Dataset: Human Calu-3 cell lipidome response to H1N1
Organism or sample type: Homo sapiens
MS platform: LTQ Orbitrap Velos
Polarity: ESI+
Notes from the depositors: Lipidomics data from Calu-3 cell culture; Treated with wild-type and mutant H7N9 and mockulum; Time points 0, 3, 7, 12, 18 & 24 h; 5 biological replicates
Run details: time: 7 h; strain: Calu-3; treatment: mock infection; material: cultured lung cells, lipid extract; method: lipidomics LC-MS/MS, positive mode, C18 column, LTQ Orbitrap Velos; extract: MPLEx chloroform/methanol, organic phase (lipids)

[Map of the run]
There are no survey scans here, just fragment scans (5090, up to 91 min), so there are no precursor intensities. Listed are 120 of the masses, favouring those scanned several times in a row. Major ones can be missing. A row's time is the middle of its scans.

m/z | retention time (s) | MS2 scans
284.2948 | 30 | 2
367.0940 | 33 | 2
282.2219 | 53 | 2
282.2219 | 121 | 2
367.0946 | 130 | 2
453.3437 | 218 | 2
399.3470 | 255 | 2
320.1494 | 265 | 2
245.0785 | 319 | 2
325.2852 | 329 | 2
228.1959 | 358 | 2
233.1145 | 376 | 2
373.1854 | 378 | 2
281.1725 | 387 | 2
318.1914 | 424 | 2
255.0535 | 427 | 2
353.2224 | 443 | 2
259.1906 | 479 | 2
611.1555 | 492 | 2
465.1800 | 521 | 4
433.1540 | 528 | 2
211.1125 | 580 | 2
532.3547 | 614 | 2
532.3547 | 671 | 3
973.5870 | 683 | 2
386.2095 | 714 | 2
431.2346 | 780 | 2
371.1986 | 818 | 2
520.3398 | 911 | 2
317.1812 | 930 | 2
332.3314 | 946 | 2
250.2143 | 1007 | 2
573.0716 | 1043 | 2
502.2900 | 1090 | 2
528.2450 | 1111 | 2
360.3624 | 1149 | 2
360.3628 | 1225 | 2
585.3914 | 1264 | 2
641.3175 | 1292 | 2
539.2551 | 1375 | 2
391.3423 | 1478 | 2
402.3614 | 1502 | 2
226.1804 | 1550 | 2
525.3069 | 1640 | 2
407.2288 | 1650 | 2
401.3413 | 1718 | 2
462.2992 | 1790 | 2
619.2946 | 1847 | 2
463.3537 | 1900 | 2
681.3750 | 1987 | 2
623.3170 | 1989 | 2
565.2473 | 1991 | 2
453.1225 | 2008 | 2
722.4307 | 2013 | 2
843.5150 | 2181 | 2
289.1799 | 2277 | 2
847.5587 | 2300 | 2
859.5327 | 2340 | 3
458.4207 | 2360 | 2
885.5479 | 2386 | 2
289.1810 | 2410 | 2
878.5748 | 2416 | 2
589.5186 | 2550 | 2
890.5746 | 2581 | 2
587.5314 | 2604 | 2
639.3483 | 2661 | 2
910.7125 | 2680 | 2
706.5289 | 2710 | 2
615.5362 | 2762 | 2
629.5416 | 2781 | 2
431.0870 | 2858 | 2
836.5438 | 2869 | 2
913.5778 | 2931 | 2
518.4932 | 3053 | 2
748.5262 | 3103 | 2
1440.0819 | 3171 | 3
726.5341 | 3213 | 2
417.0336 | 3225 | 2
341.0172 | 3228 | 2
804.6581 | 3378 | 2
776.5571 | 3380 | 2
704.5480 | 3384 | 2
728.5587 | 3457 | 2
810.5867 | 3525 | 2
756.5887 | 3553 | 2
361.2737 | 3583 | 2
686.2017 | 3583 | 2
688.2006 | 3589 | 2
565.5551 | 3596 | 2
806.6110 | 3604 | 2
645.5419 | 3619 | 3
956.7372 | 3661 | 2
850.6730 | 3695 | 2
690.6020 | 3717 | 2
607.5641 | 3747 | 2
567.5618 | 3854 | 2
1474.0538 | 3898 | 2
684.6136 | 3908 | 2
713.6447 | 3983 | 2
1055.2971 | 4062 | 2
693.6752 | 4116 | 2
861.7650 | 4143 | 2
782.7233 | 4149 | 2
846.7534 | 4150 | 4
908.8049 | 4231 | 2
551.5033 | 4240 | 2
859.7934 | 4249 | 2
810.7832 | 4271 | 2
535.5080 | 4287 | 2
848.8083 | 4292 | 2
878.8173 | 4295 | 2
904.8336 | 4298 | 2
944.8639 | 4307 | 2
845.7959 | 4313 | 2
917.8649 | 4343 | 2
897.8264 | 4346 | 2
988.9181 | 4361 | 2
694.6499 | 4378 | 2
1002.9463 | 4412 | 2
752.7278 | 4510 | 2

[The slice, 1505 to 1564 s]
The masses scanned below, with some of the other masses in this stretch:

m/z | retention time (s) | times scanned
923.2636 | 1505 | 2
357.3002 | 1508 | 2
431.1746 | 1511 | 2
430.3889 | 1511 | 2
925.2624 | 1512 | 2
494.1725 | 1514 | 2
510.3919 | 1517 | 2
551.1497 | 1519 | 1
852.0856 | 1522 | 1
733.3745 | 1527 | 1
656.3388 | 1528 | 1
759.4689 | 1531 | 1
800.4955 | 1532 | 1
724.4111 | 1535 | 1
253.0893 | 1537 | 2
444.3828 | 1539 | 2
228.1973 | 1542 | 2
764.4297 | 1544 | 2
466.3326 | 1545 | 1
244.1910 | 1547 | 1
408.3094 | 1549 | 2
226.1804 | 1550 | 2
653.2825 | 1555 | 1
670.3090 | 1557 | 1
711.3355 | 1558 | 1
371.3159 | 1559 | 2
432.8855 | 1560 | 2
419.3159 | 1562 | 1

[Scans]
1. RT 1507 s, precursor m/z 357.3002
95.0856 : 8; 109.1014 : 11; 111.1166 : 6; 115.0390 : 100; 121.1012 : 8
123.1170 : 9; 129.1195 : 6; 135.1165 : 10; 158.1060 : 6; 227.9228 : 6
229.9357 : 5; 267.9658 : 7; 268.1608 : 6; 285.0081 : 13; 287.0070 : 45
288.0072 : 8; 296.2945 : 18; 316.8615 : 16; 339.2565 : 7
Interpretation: Ion C21H41O4+, likely [M+H]+ of C21H40O4; structure open. (p = 0.92).
Peaks:
135.1165 = C10H15+
123.1170 = C9H15+
121.1012 = C9H13+
115.0390 = C5H7O3+
111.1166 = C8H15+
109.1014 = C8H13+
95.0856 = C7H11+

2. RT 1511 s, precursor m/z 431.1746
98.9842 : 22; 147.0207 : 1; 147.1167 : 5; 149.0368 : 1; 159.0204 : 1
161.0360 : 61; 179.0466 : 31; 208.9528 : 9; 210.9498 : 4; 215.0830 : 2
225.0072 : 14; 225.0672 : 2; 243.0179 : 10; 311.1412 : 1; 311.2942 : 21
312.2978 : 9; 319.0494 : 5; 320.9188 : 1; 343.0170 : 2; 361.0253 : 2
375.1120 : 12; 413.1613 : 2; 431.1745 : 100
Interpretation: Ion formula probably C20H33O6P2+. (p = 0.52).
Structure candidates for C20H32O6P2 [M+H]+, most likely first:
0.18 COP1OCC2(CO1)COP(Oc1ccc(C(C)(C)C)cc1C(C)(C)C)OC2 (in silico)
0.82 none of these
Peaks:
431.1745 = C20H33O6P2+ (precursor)
375.1120 = C16H25O6P2+ (loss of C4H8)
319.0494 = C12H17O6P2+
243.0179 = C6H13O6P2+
225.0072 = C6H11O5P2+
161.0360 = C6H10O3P+
147.1167 = C11H15+

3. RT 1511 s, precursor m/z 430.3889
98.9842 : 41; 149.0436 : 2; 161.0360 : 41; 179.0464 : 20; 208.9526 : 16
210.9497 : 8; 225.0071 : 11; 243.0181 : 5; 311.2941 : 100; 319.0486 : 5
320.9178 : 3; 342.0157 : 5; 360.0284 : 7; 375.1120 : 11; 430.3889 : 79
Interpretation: Ion formula probably C25H52NO4+.

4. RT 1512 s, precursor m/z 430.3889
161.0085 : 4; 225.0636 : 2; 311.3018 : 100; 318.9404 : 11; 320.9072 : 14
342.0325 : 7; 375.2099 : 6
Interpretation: Ion formula probably C25H52NO4+. A better scan would help confirm this.

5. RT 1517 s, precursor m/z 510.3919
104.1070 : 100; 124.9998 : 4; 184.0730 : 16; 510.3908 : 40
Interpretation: Probably LPC O-18:0, C26H56NO6P, as [M+H]+. (p = 0.75).
Peaks:
510.3908 = C26H57NO6P+ (precursor)
184.0730 = C5H15NO4P+
104.1070 = C5H14NO+

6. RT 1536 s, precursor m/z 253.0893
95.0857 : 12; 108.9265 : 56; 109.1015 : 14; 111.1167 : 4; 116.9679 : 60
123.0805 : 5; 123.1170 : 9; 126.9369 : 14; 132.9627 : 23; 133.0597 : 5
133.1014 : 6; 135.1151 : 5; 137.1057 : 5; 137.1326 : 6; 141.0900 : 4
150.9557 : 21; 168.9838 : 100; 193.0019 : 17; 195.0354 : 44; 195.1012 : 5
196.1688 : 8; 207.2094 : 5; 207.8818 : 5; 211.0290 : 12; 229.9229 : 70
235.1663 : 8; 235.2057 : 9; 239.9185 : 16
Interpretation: Low-mass fragments fit 133.1014 C10H13+, 123.1170 C9H15+, 123.0805 C8H11O+, 109.1015 C8H13+, 95.0857 C7H11+.

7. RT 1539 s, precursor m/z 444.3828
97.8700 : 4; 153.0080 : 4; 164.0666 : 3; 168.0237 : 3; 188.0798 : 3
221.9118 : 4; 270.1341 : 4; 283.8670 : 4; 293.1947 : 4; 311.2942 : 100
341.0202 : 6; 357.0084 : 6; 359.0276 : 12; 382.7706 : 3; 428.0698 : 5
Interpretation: Ion formula probably C29H50NO2+. A better scan would help confirm this. (p = 0.73).
Peaks:
311.2942 = C20H39O2+

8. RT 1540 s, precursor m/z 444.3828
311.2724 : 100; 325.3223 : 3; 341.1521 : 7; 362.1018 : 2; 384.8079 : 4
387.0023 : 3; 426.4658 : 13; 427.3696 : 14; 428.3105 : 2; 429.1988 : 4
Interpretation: Ion formula probably C29H50NO2+. (p = 0.75).
Peaks:
311.2724 = C23H35+

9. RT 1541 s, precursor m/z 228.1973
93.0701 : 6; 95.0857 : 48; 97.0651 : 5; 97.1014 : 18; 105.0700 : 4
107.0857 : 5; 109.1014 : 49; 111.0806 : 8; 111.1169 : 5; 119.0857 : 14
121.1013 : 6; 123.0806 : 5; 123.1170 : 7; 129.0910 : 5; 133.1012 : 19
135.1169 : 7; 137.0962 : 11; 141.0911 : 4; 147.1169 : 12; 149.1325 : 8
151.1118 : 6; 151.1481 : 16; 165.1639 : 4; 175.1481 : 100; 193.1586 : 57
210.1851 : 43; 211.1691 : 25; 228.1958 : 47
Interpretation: The ion is C13H26NO2+. (p = 1.00). Likely class: Fatty Acyls.
Peaks:
228.1958 = C13H26NO2+ (precursor)
211.1691 = C13H23O2+ (loss of NH3)
210.1851 = C13H24NO+ (loss of H2O)
193.1586 = C13H21O+ (loss of H2O + NH3)
175.1481 = C13H19+ (loss of 2 H2O + NH3)
151.1481 = C11H19+ (loss of C2H7NO2)
151.1118 = C10H15O+
149.1325 = C11H17+
147.1169 = C11H15+
135.1169 = C10H15+
133.1012 = C10H13+
129.0910 = C7H13O2+ (loss of C6H13N)
123.1170 = C9H15+
123.0806 = C8H11O+
121.1013 = C9H13+
119.0857 = C9H11+
111.1169 = C8H15+
111.0806 = C7H11O+
109.1014 = C8H13+
107.0857 = C8H11+
105.0700 = C8H9+
97.1014 = C7H13+
97.0651 = C6H9O+
95.0857 = C7H11+
93.0701 = C7H9+

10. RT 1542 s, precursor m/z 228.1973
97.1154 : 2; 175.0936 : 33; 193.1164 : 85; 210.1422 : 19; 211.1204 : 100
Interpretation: The ion is C13H26NO2+. A better scan would help confirm this. Some main peaks are unassigned, so the spectrum may be mixed.

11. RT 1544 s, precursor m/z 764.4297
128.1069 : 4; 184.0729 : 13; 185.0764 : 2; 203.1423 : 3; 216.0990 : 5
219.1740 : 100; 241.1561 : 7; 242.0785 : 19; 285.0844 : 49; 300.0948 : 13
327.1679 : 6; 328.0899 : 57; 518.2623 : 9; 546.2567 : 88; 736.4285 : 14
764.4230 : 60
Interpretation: Ion formula probably C44H59N3NaO7+. (p = 0.50).
Peaks:
764.4230 = C44H59N3NaO7+ (precursor)
736.4285 = C43H59N3NaO6+ (loss of CO)
328.0899 = C14H15N3NaO5+
327.1679 = C17H24N2NaO3+
300.0948 = C13H15N3NaO4+
285.0844 = C13H14N2NaO4+
242.0785 = C12H13NNaO3+
241.1561 = C15H22NaO+
219.1740 = C15H23O+
128.1069 = C7H14NO+

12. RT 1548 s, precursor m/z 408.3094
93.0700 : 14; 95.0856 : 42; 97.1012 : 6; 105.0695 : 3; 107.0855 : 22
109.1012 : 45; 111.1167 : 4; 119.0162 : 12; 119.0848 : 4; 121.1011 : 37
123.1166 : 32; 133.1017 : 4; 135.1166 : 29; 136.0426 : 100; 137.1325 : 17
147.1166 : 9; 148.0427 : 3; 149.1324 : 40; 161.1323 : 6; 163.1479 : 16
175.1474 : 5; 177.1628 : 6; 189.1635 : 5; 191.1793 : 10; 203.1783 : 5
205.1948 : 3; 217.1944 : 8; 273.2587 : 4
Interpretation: Ion formula probably C24H42NO4+. A better scan would help confirm this. (p = 0.59).
Peaks:
273.2587 = C20H33+
217.1944 = C16H25+
203.1783 = C15H23+
191.1793 = C14H23+
189.1635 = C14H21+
177.1628 = C13H21+
175.1474 = C13H19+
163.1479 = C12H19+
161.1323 = C12H17+
149.1324 = C11H17+
147.1166 = C11H15+
137.1325 = C10H17+
135.1166 = C10H15+
133.1017 = C10H13+
123.1166 = C9H15+
121.1011 = C9H13+
111.1167 = C8H15+
109.1012 = C8H13+
107.0855 = C8H11+
97.1012 = C7H13+
95.0856 = C7H11+
93.0700 = C7H9+

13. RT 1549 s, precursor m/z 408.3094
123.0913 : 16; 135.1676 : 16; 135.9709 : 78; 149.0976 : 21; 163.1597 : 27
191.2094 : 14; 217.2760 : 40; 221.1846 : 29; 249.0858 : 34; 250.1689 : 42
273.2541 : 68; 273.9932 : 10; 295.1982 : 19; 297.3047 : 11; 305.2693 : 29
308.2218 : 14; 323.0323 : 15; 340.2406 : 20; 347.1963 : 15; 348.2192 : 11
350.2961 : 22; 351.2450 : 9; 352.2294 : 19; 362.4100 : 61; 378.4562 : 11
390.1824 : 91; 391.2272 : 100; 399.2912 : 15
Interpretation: Ion formula probably C24H42NO4+. A better scan would help confirm this. Some main peaks are unassigned, so the spectrum may be mixed.

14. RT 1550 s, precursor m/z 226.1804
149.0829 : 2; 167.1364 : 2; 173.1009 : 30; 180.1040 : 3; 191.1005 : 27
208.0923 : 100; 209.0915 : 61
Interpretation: Ion formula probably C13H24NO2+. A better scan would help confirm this. Some main peaks are unassigned, so the spectrum may be mixed.

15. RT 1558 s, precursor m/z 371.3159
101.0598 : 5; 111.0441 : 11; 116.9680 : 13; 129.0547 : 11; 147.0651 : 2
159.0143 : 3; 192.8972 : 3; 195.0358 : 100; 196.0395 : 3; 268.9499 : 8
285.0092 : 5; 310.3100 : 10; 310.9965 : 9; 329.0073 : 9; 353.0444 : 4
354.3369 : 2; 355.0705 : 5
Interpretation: The ion is C22H43O4+. Some main peaks are unassigned, so the spectrum may be mixed.

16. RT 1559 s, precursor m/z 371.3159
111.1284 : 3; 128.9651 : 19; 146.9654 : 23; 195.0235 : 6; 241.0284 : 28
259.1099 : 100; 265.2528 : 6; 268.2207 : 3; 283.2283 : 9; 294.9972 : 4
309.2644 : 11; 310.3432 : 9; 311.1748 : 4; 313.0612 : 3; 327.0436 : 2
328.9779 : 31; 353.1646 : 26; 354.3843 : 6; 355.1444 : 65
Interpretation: The ion is C22H43O4+. A better scan would help confirm this. Some main peaks are unassigned, so the spectrum may be mixed.

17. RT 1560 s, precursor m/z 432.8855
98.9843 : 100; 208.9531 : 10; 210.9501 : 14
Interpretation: Reads as inorganic or metal-containing ion. (p = 0.80)

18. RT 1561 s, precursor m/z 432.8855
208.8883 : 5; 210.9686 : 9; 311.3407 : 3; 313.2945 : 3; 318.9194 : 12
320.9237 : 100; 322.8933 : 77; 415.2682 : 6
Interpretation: Reads as inorganic or metal-containing ion. (p = 0.80)

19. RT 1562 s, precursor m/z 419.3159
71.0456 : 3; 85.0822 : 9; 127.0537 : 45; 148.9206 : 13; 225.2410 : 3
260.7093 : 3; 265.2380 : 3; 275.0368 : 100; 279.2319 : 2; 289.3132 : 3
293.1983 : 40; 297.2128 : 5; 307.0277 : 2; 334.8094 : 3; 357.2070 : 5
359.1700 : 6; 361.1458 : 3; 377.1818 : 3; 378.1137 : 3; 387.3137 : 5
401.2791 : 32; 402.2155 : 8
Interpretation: The ion is C26H43O4+. A better scan would help confirm this. Some main peaks are unassigned, so the spectrum may be mixed.

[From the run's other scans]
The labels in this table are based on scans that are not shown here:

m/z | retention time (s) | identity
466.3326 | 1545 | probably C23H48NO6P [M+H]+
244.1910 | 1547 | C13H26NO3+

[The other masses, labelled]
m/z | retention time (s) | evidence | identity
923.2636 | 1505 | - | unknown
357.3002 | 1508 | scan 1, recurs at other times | probably C21H40O4 [M+H]+ (perhaps background, or a peak's tail)
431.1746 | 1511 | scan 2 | tentatively C20H33O6P2+
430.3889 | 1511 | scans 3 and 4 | tentatively C25H52NO4+
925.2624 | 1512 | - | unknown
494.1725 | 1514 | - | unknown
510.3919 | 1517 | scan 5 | likely LPC O-18:0, C26H56NO6P [M+H]+
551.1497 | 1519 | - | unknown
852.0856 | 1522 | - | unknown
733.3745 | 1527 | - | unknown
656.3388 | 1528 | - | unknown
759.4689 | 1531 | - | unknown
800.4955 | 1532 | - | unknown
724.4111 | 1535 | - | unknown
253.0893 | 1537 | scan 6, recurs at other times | unknown (perhaps background, or a peak's tail)
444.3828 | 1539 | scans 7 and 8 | tentatively C29H50NO2+
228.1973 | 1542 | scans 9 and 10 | C13H26NO2+
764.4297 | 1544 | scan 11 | tentatively C44H59N3NaO7+
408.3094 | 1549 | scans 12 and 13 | tentatively C24H42NO4+
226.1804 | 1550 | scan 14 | tentatively C13H24NO2+ (the spectrum may be mixed)
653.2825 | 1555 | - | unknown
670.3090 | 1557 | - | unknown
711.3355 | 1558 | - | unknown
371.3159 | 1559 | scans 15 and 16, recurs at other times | probably C22H43O4+ (the spectrum may be mixed) (perhaps background, or a peak's tail)
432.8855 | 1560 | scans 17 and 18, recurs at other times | probably an inorganic or metal-containing ion (perhaps background, or a peak's tail)
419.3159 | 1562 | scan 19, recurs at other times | probably C26H43O4+ (the spectrum may be mixed) (perhaps background, or a peak's tail)